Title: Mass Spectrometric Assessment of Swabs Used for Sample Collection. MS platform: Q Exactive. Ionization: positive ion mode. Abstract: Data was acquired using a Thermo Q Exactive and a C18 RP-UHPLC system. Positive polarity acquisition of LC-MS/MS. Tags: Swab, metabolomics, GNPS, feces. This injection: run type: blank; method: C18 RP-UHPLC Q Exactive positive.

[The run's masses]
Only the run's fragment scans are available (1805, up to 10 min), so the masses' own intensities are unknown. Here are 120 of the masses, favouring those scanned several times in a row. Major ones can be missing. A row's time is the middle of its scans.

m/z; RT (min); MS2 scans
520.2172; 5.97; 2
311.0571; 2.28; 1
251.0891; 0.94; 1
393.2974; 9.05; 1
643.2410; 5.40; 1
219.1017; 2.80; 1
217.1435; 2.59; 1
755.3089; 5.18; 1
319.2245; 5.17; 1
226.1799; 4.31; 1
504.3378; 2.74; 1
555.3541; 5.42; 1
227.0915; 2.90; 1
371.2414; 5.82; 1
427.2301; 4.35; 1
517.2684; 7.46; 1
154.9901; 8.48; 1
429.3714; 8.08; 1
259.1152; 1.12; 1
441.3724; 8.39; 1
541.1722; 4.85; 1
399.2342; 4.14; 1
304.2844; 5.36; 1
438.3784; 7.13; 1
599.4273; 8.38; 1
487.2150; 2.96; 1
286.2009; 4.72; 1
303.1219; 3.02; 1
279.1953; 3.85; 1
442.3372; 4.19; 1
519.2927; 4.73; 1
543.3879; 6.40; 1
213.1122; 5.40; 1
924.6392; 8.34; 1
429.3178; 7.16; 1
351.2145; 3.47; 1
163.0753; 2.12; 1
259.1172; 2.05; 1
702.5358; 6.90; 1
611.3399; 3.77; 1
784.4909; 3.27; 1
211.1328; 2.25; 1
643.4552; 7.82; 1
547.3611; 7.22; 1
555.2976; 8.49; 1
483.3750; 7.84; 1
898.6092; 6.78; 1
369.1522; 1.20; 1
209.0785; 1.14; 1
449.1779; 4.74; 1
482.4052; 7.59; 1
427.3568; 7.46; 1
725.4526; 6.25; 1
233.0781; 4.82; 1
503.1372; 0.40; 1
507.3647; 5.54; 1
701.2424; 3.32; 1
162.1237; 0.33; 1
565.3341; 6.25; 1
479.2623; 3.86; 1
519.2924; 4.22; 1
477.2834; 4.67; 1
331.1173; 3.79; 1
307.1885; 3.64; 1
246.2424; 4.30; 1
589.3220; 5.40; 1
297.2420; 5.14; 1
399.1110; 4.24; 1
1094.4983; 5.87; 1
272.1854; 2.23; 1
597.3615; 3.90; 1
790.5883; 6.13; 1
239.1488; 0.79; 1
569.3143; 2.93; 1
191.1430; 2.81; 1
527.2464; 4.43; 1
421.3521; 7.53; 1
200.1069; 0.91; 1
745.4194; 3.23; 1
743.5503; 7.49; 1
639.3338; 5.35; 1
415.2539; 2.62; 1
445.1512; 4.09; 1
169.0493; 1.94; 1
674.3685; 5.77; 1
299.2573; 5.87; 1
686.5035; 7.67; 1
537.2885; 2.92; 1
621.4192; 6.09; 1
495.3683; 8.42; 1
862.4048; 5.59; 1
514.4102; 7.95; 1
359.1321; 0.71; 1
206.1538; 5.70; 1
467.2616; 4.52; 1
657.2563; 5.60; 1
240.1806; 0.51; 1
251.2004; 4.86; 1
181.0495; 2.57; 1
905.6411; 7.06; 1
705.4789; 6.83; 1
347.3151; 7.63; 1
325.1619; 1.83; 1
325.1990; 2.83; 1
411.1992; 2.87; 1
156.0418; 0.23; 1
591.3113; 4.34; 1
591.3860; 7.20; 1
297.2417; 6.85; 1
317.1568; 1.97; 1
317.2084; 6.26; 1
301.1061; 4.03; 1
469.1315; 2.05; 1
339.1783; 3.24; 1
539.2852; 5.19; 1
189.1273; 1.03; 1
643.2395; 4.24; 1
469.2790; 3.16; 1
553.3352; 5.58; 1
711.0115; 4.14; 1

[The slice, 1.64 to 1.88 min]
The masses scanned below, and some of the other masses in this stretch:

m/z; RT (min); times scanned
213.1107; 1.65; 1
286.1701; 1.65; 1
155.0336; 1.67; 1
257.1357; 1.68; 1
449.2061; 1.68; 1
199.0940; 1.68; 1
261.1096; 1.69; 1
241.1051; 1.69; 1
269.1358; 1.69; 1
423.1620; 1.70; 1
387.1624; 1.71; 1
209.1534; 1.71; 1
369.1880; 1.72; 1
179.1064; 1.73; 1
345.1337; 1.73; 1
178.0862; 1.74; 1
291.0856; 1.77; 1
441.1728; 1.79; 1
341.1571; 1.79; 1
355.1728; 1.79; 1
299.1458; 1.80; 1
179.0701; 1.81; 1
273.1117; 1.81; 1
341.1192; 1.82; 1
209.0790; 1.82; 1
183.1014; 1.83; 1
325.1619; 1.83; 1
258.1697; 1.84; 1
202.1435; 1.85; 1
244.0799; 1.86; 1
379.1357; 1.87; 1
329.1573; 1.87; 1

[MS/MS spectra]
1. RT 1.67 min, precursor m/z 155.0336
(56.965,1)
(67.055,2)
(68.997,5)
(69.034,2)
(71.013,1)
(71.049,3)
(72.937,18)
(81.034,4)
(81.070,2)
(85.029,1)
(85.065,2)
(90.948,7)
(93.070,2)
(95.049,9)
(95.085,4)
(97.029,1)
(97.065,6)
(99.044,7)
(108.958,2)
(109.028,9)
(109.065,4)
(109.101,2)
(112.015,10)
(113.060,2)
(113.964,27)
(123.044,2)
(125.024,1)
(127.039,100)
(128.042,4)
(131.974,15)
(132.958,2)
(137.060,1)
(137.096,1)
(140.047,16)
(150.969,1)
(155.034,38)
C7H7O4+; most likely C7H6O4 as [M+H]+. No structure assigned.

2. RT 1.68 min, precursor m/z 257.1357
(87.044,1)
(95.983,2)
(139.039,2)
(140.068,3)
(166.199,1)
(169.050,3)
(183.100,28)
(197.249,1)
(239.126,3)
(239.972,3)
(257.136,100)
C11H22NaO5+; most likely C11H22O5 as [M+Na]+. No structure assigned.

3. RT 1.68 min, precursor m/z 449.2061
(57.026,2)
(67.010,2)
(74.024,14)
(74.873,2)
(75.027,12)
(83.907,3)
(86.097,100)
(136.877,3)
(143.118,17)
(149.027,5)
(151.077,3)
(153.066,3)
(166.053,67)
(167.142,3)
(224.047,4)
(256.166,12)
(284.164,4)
C18H33N4O7S+; most likely C18H32N4O7S as [M+H]+. No structure assigned. Class: Polypeptides.
Chance of each structure for C18H32N4O7S [M+H]+:
- CC(=O)NC(C)C(=O)NCC(=O)NC(CC(C)C)C(=O)NC(CCS(C)=O)C(=O)O (in silico) 0.06
- CCC(C)C(NC(=O)CNC(=O)C(C)NC(C)=O)C(=O)NC(CCS(C)=O)C(=O)O (in silico) 0.04
- none of these 0.90

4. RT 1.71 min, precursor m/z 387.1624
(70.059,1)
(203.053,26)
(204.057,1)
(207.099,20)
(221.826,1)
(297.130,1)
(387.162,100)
C16H28NaO9+; most likely C16H28O9 as [M+Na]+. No structure assigned.

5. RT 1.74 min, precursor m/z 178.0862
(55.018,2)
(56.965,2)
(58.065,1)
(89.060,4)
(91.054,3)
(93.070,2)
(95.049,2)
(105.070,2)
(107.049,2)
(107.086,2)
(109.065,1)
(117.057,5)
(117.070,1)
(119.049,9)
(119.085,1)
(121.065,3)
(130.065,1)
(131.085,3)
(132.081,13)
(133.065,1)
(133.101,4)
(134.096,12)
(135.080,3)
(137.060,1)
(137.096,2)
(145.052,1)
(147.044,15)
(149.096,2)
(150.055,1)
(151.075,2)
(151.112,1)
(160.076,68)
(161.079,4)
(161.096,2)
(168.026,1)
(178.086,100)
C10H12NO2+; most likely C10H11NO2 as [M+H]+. No structure assigned.
Chance of each structure for C10H11NO2 [M+H]+:
- CN1CC23CC1C=CC2=CC(=O)O3 0.06
- 3-(methylaminomethyl)-3H-2-benzofuran-1-one, CNCC1OC(=O)c2ccccc21 0.06
- none of these 0.88

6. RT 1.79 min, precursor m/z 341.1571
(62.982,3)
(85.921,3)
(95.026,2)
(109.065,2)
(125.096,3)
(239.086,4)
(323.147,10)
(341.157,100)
Best ion formula, uncertain: C15H26NaO7+. A better scan would help confirm this.

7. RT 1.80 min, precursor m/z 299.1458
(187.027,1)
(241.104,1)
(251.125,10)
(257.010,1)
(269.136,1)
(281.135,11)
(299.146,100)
C13H24NaO6+; most likely C13H24O6 as [M+Na]+. No structure assigned.

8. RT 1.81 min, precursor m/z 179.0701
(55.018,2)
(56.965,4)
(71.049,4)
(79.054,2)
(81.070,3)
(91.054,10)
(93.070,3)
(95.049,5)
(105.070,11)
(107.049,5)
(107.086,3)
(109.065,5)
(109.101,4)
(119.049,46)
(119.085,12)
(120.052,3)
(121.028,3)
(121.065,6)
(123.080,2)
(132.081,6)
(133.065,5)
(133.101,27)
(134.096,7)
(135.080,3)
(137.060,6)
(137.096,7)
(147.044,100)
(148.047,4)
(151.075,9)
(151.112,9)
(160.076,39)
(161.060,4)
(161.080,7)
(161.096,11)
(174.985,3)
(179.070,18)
[M+H]+ of C10H10O3; a weak lead is Methyl 4-hydroxycinnamate, COC(=O)C=Cc1ccc(O)cc1 or something close to it.
Chance of each structure for C10H10O3 [M+H]+:
- Methyl 4-hydroxycinnamate, COC(=O)C=Cc1ccc(O)cc1 0.39
- Coniferyl aldehyde, COc1cc(C=CC=O)ccc1O 0.07
- none of these 0.54

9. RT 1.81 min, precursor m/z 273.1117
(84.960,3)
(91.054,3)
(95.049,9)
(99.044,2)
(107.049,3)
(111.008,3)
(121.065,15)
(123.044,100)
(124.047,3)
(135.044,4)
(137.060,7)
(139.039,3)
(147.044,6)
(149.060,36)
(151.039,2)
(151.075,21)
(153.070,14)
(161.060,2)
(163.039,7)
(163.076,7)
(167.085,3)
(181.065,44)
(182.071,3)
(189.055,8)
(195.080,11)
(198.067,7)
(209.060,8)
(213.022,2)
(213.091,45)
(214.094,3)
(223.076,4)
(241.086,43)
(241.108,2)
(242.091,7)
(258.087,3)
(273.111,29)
C16H17O4+; most likely C16H16O4 as [M+H]+. No structure assigned. Class: Stilbenes.

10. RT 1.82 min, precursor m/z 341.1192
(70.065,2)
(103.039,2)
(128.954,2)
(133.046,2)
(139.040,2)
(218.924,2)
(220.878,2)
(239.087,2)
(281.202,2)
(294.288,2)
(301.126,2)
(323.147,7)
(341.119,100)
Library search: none. Formula: undetermined. Fragments with one fitting formula: 139.040 C7H7O3+, 103.039 C4H7O3+, 70.065 C4H8N+. Possible markers: 70.065 (proline immonium).

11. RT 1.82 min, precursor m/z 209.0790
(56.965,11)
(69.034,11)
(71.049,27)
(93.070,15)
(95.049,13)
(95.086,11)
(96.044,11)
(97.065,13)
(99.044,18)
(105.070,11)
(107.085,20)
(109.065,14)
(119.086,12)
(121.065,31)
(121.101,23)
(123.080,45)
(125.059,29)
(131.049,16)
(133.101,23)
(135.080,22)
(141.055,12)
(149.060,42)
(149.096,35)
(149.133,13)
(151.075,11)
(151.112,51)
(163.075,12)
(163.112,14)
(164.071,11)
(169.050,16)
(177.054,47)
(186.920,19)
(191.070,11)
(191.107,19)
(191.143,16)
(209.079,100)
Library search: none. Formula: undetermined. Mass differences fit H2O to 191.070. Fragments with one fitting formula: 133.101 C10H13+, 121.101 C9H13+, 107.085 C8H11+, 99.044 C5H7O2+, 71.049 C4H7O+.

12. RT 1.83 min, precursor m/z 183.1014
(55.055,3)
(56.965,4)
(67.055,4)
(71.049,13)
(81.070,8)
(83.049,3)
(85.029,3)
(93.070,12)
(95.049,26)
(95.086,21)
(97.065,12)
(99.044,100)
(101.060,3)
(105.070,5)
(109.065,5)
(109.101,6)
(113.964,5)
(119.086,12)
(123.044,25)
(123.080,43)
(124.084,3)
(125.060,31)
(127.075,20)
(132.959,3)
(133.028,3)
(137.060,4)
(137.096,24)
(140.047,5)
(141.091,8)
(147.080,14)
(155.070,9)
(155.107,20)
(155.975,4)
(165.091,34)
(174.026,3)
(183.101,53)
Ion formula C10H15O3+; adduct and structure open.

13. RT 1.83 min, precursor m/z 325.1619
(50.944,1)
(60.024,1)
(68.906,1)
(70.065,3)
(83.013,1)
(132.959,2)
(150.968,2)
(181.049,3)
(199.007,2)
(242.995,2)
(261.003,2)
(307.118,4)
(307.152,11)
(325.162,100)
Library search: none. Formula: undetermined. Mass differences fit H2O to 307.152. Fragments with one fitting formula: 83.013 C4H3O2+, 70.065 C4H8N+. Possible markers: 70.065 (proline immonium).

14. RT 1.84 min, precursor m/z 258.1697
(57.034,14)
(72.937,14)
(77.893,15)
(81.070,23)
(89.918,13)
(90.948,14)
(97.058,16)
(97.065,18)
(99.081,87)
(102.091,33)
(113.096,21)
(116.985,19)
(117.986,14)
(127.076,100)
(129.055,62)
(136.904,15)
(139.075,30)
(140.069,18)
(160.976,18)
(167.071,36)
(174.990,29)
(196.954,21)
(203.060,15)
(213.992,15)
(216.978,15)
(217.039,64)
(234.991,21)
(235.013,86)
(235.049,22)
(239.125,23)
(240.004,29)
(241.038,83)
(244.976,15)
Best ion formula, uncertain: C13H24NO4+.

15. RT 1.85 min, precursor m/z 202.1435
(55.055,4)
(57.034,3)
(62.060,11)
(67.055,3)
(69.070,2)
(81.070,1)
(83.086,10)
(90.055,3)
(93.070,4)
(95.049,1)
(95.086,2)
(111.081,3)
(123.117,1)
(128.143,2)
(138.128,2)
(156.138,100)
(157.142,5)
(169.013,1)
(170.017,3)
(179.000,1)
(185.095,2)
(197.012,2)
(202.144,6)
C10H20NO3+; most likely C10H19NO3 as [M+H]+. No structure assigned. A better scan would help confirm this.

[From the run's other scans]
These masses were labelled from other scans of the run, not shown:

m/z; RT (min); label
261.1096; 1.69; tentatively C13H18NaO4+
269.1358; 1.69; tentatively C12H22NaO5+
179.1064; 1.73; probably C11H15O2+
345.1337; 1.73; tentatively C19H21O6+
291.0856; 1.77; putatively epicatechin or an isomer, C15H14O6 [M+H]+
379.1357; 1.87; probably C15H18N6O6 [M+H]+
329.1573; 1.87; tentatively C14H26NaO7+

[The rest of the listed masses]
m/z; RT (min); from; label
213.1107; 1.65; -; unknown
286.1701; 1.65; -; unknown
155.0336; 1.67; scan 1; probably C7H6O4 [M+H]+
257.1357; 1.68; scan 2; probably C11H22O5 [M+Na]+
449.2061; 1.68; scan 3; probably C18H32N4O7S [M+H]+
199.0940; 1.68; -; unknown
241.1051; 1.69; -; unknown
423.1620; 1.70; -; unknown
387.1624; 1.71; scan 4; probably C16H28O9 [M+Na]+
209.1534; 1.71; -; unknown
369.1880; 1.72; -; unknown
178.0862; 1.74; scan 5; probably C10H11NO2 [M+H]+
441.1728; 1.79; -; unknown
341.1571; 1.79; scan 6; tentatively C15H26NaO7+
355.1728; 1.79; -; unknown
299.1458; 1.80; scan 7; probably C13H24O6 [M+Na]+
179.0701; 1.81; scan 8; tentatively Methyl 4-hydroxycinnamate or an isomer, C10H10O3 [M+H]+
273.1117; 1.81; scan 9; probably C16H16O4 [M+H]+
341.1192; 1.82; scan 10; unknown
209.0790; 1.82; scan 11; unknown
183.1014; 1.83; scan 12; C10H15O3+
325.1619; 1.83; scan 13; unknown
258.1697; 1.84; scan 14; tentatively C13H24NO4+
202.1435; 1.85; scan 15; probably C10H19NO3 [M+H]+
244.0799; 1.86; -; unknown